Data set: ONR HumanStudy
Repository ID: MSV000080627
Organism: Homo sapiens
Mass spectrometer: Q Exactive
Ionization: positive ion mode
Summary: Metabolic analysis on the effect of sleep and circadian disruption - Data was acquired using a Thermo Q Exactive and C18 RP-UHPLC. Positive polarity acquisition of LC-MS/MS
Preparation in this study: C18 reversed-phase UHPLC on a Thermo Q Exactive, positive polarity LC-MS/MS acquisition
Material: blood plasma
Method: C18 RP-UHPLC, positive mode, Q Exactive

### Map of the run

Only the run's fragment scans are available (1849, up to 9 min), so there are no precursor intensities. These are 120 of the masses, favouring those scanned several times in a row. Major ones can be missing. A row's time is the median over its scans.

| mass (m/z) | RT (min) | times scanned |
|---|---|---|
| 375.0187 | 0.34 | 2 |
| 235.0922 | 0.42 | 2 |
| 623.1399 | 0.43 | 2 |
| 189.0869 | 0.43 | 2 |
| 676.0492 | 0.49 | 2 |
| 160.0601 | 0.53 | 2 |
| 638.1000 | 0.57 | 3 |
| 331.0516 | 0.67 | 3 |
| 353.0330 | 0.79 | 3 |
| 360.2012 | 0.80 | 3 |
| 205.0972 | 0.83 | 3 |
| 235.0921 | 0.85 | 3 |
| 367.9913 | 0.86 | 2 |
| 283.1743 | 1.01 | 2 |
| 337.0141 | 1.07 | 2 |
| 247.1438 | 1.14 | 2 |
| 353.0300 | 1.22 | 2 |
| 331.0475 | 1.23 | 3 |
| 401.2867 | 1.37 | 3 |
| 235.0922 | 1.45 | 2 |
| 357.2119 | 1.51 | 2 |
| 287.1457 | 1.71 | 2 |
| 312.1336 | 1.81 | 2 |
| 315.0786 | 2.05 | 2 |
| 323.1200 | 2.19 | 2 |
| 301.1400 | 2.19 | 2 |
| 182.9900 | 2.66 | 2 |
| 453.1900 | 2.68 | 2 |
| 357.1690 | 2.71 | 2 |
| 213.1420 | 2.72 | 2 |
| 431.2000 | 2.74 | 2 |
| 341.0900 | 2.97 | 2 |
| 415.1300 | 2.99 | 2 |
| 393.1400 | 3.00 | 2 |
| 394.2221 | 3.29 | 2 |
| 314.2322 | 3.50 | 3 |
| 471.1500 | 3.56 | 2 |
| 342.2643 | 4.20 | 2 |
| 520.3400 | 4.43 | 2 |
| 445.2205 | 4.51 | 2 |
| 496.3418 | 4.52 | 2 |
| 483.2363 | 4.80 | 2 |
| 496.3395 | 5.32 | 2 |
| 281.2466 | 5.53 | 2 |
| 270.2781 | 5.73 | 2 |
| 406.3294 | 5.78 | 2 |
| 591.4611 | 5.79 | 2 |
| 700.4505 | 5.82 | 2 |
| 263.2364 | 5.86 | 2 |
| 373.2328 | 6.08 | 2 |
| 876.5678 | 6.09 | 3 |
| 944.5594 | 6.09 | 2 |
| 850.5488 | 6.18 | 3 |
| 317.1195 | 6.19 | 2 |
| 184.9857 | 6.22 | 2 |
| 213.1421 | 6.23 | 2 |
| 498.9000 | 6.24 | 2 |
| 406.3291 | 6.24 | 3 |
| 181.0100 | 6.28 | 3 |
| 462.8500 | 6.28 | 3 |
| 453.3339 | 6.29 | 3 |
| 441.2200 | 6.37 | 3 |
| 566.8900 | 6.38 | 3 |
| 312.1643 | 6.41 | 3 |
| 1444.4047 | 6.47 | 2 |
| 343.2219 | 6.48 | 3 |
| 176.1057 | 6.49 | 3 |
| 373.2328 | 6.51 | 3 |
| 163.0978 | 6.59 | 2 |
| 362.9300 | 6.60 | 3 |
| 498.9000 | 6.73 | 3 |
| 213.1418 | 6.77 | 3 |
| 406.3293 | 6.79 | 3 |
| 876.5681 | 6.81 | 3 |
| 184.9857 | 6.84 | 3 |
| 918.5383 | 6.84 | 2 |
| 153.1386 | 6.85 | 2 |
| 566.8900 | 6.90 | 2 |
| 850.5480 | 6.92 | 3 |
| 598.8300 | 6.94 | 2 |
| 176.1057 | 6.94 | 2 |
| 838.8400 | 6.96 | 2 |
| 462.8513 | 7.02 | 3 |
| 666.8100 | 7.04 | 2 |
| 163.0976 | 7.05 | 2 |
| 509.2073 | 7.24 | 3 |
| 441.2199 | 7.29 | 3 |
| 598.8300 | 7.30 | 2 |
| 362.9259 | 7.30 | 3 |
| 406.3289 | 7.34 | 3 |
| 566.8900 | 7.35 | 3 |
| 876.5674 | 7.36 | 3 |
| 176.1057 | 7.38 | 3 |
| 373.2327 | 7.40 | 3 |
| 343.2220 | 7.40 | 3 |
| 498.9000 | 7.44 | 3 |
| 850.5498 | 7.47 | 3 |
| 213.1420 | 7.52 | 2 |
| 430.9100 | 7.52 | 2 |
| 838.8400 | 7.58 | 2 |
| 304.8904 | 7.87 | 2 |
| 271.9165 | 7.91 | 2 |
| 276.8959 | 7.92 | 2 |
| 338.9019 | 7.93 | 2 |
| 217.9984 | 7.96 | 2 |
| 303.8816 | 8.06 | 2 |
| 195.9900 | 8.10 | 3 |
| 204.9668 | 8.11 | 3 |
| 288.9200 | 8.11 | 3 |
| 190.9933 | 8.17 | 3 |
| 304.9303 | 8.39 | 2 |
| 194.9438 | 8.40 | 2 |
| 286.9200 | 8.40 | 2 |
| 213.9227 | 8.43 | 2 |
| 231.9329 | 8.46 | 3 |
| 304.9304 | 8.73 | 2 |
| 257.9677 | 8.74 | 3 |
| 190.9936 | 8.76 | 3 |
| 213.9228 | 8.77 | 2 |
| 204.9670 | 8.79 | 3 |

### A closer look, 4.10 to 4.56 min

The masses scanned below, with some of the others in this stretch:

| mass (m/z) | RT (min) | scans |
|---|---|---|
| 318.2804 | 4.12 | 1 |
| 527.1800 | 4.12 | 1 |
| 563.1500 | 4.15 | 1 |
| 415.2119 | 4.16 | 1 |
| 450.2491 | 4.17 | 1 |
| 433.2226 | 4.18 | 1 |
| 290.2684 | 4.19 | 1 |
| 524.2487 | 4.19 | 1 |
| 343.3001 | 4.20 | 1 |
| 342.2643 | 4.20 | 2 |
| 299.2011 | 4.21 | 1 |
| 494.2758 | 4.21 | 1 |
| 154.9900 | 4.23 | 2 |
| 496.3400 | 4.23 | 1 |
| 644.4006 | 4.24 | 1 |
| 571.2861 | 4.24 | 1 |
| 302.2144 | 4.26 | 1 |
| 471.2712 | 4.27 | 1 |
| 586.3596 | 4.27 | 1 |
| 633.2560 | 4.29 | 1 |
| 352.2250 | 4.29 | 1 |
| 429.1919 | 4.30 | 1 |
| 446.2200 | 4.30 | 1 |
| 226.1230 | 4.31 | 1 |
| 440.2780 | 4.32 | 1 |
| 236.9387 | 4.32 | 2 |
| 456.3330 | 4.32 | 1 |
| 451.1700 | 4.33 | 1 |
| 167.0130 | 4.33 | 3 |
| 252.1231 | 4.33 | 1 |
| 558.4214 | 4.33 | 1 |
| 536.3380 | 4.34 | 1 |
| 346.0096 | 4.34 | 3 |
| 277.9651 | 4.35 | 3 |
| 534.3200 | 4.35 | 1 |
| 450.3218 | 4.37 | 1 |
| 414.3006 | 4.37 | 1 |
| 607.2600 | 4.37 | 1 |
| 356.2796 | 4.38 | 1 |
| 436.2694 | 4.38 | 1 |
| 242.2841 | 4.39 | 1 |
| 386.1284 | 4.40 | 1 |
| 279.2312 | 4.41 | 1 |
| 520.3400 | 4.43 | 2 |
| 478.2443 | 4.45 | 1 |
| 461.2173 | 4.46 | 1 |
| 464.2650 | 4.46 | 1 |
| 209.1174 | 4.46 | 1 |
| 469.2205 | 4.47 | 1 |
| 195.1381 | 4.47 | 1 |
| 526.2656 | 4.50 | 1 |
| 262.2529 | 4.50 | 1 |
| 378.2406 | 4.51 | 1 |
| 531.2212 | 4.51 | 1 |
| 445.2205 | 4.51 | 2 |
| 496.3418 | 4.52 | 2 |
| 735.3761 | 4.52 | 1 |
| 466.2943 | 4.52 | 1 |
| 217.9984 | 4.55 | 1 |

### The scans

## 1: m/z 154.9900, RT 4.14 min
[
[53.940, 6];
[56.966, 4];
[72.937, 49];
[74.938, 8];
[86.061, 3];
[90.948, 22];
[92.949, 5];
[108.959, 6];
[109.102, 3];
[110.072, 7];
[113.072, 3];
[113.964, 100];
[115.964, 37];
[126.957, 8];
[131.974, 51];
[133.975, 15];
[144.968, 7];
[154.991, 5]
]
Likely inorganic or metal-containing ion. (p = 0.80)

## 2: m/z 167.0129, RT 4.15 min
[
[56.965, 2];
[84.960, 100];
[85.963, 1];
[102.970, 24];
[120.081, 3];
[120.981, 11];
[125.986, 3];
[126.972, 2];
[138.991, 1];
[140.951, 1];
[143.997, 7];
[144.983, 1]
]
Likely inorganic or metal-containing ion. (p = 0.80)

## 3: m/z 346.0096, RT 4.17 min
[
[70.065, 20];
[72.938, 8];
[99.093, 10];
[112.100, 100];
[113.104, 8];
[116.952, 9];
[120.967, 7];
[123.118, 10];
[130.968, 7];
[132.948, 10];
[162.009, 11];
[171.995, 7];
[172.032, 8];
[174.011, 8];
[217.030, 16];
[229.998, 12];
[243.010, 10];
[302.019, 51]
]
Likely iron adduct ion: FeC10H14N2O8+. This scan alone may not settle the call. (p = 0.56)

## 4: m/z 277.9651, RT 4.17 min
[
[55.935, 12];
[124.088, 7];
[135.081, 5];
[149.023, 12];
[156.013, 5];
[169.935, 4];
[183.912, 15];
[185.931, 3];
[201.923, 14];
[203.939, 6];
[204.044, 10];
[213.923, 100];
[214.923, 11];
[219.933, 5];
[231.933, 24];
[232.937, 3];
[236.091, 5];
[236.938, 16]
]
Likely inorganic or metal-containing ion. (p = 0.80)

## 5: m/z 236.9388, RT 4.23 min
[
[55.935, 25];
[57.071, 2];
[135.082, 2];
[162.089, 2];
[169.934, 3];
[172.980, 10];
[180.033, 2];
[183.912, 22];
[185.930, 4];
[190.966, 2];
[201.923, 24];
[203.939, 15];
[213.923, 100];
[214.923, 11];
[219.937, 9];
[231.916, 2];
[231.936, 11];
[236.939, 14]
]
Likely inorganic or metal-containing ion. (p = 0.80)

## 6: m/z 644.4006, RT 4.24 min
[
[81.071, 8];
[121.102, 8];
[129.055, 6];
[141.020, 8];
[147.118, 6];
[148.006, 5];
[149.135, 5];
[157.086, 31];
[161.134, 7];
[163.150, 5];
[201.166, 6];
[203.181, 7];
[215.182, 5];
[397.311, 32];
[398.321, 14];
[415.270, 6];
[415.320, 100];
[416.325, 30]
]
Tentative composition C33H58NO11+. Another ion of the same compound would help confirm this. (p = 0.63).
Assigned peaks:
415.320: C27H43O3+
415.270: C22H39O7+
203.181: C15H23+
157.086: C8H13O3+
129.055: C6H9O3+
121.102: C9H13+
81.071: C6H9+

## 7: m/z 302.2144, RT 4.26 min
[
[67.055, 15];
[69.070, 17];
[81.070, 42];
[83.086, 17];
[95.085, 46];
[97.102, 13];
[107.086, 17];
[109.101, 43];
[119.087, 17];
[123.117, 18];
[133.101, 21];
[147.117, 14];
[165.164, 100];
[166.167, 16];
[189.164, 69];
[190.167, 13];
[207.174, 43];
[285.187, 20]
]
Tentative composition C16H32NO2S+. (p = 0.81).
Assigned peaks:
285.187: C16H29O2S+ loss of NH3
207.174: C14H23O+
189.164: C14H21+
165.164: C12H21+ loss of C4H11NO2S
147.117: C11H15+
133.101: C10H13+
123.117: C9H15+ loss of C7H17NO2S
109.101: C8H13+ loss of C8H19NO2S
107.086: C8H11+
97.102: C7H13+
95.085: C7H11+
83.086: C6H11+
81.070: C6H9+
69.070: C5H9+
67.055: C5H7+

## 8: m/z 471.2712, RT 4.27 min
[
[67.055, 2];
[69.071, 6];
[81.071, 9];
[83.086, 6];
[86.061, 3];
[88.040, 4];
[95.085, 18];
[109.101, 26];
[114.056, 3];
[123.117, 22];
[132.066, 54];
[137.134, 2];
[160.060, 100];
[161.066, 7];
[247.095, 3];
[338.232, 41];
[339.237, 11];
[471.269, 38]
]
Formula candidates: C23H39N2O8+ 0.09. By mass alone: 132.066 C5H10NO3+, 123.117 C9H15+, 109.101 C8H13+, 95.085 C7H11+, 83.086 C6H11+, 81.071 C6H9+, 69.071 C5H9+.

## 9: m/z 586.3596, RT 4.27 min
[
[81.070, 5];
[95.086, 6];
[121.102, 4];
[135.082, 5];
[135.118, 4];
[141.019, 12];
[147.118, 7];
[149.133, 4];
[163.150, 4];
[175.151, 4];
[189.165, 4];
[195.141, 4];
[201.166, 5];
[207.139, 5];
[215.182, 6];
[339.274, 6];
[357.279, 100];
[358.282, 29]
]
Tentatively chenodeoxycholoyl-24-O-(beta-glucuronate), CC(CCC(=O)OC1OC(C(=O)O)C(O)C(O)C1O)C1CCC2C3C(O)CC4CC(O)CCC4(C)C3CCC12C or a related isomer (C30H48O10, [M+NH4]+). (p = 0.52). Class: Steroids and steroid derivatives.
Ranked candidates for C30H48O10 [M+NH4]+:
0.24 chenodeoxycholoyl-24-O-(beta-glucuronate), CC(CCC(=O)OC1OC(C(=O)O)C(O)C(O)C1O)C1CCC2C3C(O)CC4CC(O)CCC4(C)C3CCC12C
0.09 hyodeoxycholate 6-O-(beta-glucuronate), CC(CCC(=O)O)C1CCC2C3CC(OC4OC(C(=O)O)C(O)C(O)C4O)C4CC(O)CCC4(C)C3CCC12C
0.07 CC(CCC(=O)O)C1CCC2C3C(O)CC4CC(OC5OC(C(=O)O)C(O)C(O)C5O)CCC4(C)C3CCC12C
0.05 deoxycholic acid 3-glucuronide, CC(CCC(=O)O)C1CCC2C3CCC4CC(OC5OC(C(=O)O)C(O)C(O)C5O)CCC4(C)C3CC(O)C12C
0.04 deoxycholoyl-24-O-(beta-glucuronate), CC(CCC(=O)OC1OC(C(=O)O)C(O)C(O)C1O)C1CCC2C3CCC4CC(O)CCC4(C)C3CC(O)C12C
0.51 not listed
Assigned peaks:
357.279: C24H37O2+
207.139: C13H19O2+
189.165: C14H21+
141.019: C6H5O4+
135.118: C10H15+
121.102: C9H13+
95.086: C7H11+
81.070: C6H9+

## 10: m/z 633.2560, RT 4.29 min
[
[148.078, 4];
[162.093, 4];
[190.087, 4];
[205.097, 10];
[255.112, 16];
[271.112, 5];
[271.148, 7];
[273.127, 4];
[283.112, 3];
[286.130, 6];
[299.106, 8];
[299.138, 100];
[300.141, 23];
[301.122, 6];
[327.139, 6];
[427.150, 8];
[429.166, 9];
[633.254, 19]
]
Tentative composition C33H37N4O9+. (p = 0.66).
Assigned peaks:
633.254: precursor
429.166: C22H25N2O7+
427.150: C22H23N2O7+
299.138: C17H19N2O3+
286.130: C13H20NO6+
255.112: C15H15N2O2+
205.097: C11H13N2O2+

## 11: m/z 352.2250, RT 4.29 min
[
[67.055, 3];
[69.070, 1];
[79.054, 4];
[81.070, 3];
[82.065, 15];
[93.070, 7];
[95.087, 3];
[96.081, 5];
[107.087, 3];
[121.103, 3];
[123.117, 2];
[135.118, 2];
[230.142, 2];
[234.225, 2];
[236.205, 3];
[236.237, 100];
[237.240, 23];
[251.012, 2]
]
The ion is C16H35NO5P+.

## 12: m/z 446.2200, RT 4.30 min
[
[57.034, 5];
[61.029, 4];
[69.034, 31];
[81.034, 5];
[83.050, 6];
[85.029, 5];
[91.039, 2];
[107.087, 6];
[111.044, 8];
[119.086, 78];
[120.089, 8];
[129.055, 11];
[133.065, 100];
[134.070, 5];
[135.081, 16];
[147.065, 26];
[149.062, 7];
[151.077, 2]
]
By mass alone: 119.086 C9H11+, 107.087 C8H11+, 85.029 C4H5O2+, 83.050 C5H7O+.

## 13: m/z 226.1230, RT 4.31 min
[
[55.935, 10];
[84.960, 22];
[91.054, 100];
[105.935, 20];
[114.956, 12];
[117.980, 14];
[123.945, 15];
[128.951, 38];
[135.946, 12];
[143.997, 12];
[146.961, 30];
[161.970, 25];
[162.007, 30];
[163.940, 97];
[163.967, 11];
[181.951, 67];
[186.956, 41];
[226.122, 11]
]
Tentative composition C15H16NO+. Some main peaks are unassigned, so the spectrum may be mixed.

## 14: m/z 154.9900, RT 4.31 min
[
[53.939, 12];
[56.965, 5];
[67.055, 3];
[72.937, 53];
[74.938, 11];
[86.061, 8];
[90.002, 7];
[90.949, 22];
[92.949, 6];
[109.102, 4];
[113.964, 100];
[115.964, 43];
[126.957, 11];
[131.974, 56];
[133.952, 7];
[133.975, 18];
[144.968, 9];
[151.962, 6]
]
Likely inorganic or metal-containing ion. (p = 0.80)

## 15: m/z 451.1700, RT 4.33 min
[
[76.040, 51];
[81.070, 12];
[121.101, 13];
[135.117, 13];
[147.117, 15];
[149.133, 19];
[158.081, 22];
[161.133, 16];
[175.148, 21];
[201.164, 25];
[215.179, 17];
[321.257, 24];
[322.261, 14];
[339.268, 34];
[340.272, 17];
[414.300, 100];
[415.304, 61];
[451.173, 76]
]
Tentative composition C24H28NaO7+. Another ion of the same compound would help confirm this. Some main peaks are unassigned, so the spectrum may be mixed.

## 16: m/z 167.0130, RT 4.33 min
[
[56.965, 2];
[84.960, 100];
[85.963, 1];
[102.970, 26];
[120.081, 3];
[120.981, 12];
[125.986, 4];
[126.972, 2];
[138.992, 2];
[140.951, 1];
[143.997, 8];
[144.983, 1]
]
Likely inorganic or metal-containing ion. (p = 0.80)

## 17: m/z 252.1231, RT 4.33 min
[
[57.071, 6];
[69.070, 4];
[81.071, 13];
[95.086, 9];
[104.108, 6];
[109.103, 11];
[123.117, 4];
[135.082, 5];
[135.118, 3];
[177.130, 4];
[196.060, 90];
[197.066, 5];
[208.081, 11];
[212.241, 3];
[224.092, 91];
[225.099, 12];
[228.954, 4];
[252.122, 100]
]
Likely formula C13H17NO4 ([M+H]+, ion C13H18NO4+). (p = 0.89). Class: Pyridines and derivatives.
Ranked candidates for C13H17NO4 [M+H]+:
0.48 CCOC(=O)c1cc(C(=O)OCC)c(C)nc1C
0.07 diethyl 2-ethylpyridine-3,5-dicarboxylate, CCOC(=O)c1cnc(CC)c(C(=O)OCC)c1
0.45 not listed
Assigned peaks:
252.122: precursor
224.092: C11H14NO4+ loss of C2H4
196.060: C9H10NO4+ loss of C4H8
123.117: C9H15+ loss of C4H3NO4
104.108: C5H14NO+ loss of C8H4O3
95.086: C7H11+ loss of C6H7NO4
81.071: C6H9+ loss of C7H9NO4
69.070: C5H9+ loss of C8H9NO4
57.071: C4H9+ loss of C9H9NO4

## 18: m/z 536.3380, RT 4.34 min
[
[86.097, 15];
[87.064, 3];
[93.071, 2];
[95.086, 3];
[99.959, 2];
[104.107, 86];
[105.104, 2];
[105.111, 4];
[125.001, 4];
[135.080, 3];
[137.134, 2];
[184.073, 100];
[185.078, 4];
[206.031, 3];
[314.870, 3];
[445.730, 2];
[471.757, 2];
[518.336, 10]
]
Tentatively the lipid LPC 18:2;O (C26H50NO8P, [M+H]+). (p = 0.93).
Assigned peaks:
184.073: C5H15NO4P+
125.001: C2H6O4P+
104.107: C5H14NO+
86.097: C5H12N+

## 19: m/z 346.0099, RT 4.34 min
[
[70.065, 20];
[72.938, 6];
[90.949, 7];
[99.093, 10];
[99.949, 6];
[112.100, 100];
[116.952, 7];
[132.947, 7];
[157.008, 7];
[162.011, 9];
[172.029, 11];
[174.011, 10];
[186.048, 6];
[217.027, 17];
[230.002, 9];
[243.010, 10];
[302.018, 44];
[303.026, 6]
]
Likely iron adduct ion: FeC10H14N2O8+. This scan alone may not settle the call. (p = 0.64)

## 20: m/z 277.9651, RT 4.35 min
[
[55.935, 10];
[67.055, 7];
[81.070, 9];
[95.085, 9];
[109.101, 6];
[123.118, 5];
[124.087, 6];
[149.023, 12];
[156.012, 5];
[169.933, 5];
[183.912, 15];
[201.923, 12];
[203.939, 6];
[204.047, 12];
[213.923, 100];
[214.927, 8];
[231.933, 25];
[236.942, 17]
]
Likely inorganic or metal-containing ion. (p = 0.80)

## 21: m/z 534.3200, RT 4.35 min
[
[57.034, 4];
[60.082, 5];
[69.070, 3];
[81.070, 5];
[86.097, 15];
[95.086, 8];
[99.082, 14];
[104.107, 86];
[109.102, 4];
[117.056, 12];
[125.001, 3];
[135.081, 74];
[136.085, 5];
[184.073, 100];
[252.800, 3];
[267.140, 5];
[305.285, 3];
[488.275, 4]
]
Likely the lipid PC 18:2 (C26H48NO8P, [M+H]+). (p = 0.83).
Assigned peaks:
184.073: C5H15NO4P+
135.081: C9H11O+
109.102: C8H13+
104.107: C5H14NO+
99.082: C6H11O+
95.086: C7H11+
86.097: C5H12N+
81.070: C6H9+
60.082: C3H10N+

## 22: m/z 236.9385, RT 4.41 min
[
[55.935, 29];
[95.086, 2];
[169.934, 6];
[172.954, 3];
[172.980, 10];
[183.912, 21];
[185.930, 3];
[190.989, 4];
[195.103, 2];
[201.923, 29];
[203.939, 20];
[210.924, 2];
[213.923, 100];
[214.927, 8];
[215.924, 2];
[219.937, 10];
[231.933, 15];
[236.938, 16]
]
Likely inorganic or metal-containing ion. (p = 0.80)

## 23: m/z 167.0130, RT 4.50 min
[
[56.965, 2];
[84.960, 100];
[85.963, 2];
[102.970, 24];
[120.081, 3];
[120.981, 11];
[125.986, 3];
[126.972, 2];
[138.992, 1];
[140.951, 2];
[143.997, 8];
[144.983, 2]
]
Likely inorganic or metal-containing ion. (p = 0.80)

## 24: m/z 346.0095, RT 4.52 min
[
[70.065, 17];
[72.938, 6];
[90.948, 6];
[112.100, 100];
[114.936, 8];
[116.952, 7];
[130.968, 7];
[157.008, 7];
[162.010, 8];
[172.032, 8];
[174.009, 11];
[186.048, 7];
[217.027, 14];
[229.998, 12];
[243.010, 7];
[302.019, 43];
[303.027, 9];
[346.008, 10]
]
Likely iron adduct ion: FeC10H14N2O8+. This scan alone may not settle the call. (p = 0.63)

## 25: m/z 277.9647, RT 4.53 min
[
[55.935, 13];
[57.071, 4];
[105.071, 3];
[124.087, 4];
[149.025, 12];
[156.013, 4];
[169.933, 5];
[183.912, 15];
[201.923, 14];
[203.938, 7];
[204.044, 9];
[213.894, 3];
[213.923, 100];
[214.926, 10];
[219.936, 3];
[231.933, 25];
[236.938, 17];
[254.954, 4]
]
Likely inorganic or metal-containing ion. (p = 0.80)

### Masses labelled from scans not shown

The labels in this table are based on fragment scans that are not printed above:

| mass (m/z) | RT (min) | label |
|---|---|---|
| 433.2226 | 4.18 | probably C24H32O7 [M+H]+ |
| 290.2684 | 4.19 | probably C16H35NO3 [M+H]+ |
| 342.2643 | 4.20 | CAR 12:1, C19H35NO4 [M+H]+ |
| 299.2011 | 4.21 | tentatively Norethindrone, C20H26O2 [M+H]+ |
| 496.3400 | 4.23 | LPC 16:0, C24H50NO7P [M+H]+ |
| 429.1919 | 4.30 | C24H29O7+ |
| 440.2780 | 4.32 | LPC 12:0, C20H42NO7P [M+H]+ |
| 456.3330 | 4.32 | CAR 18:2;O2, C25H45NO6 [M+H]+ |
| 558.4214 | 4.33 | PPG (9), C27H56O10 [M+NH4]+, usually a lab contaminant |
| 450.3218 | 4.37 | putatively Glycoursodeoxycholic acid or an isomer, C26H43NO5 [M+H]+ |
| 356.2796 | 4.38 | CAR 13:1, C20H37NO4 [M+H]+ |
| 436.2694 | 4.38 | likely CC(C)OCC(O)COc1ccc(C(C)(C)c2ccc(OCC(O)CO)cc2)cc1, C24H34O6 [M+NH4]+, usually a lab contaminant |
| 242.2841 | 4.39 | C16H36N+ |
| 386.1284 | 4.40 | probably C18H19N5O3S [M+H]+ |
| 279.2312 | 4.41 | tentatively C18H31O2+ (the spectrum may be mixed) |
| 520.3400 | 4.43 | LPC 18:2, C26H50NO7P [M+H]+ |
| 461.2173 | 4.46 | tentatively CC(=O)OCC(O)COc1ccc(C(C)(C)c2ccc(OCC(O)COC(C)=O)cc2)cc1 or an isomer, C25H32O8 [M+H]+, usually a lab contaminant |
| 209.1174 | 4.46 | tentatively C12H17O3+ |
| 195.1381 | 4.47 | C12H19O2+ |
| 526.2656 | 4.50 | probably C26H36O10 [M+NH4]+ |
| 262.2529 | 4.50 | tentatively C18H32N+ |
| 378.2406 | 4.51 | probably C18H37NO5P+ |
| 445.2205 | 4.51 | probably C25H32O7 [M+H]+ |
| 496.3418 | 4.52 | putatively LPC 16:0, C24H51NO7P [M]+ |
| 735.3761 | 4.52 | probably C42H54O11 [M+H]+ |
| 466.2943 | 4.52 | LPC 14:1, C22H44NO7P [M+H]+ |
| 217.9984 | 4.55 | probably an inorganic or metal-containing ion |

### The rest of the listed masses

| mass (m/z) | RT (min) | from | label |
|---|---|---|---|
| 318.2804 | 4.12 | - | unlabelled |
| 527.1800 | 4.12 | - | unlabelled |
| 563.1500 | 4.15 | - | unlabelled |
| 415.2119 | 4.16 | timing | probably [M+H-H2O]+ of the molecule that gives 433.2226 (C24H32O7) |
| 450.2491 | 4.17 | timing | probably [M+NH4]+ of the molecule that gives 433.2226 (C24H32O7) |
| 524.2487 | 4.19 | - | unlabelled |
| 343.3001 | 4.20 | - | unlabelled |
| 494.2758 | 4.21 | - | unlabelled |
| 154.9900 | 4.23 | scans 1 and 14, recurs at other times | probably an inorganic or metal-containing ion (perhaps background, or a peak's tail) |
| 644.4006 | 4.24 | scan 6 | tentatively C33H58NO11+ |
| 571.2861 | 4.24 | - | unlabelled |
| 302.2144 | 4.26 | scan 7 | tentatively C16H32NO2S+ |
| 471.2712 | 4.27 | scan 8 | unlabelled |
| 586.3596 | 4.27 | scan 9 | tentatively chenodeoxycholoyl-24-O-(beta-glucuronate) or an isomer, C30H48O10 [M+NH4]+ |
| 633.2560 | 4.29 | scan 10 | tentatively C33H37N4O9+ |
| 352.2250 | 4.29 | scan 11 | probably C16H35NO5P+ |
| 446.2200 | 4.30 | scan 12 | unlabelled |
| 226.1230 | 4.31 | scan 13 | tentatively C15H16NO+ (the spectrum may be mixed) |
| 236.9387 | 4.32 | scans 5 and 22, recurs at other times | probably an inorganic or metal-containing ion (perhaps background, or a peak's tail) |
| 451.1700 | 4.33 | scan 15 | tentatively C24H28NaO7+ (the spectrum may be mixed) |
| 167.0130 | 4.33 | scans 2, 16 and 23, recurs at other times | probably an inorganic or metal-containing ion (perhaps background, or a peak's tail) |
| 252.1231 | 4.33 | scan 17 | probably C13H17NO4 [M+H]+ |
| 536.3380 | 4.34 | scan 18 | tentatively LPC 18:2;O, C26H50NO8P [M+H]+ |
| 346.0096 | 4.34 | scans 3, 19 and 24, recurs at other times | probably an iron adduct ion (perhaps background, or a peak's tail) |
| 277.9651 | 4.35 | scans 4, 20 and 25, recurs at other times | probably an inorganic or metal-containing ion (perhaps background, or a peak's tail) |
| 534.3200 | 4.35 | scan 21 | likely PC 18:2, C26H48NO8P [M+H]+ |
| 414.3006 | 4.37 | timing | probably [M+H-2H2O]+ of the molecule that gives 450.3218 (putatively Glycoursodeoxycholic acid or an isomer) |
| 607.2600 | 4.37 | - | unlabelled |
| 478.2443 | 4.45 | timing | probably [M+NH4]+ of the molecule that gives 461.2173 (C25H32O8), usually a lab contaminant |
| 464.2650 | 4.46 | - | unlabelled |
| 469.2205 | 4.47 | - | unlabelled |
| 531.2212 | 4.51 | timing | probably [M+Na]+ of the molecule that gives 526.2656 (C26H36O10) |

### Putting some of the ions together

- At 4.18 min, 3 masses probably come from one molecule, C24H32O7: 433.2226 [M+H]+, 450.2491 [M+NH4]+ and 415.2119 [M+H-H2O]+.
- At 4.37 min, 2 masses probably come from one molecule, putatively Glycoursodeoxycholic acid or an isomer (C26H43NO5): 450.3218 [M+H]+ and 414.3006 [M+H-2H2O]+.
- At 4.46 min, 2 masses probably come from one molecule, tentatively CC(=O)OCC(O)COc1ccc(C(C)(C)c2ccc(OCC(O)COC(C)=O)cc2)cc1 or an isomer (C25H32O8), usually a lab contaminant: 461.2173 [M+H]+ and 478.2443 [M+NH4]+.
- At 4.50 min, 2 masses probably come from one molecule, C26H36O10: 526.2656 [M+NH4]+ and 531.2212 [M+Na]+.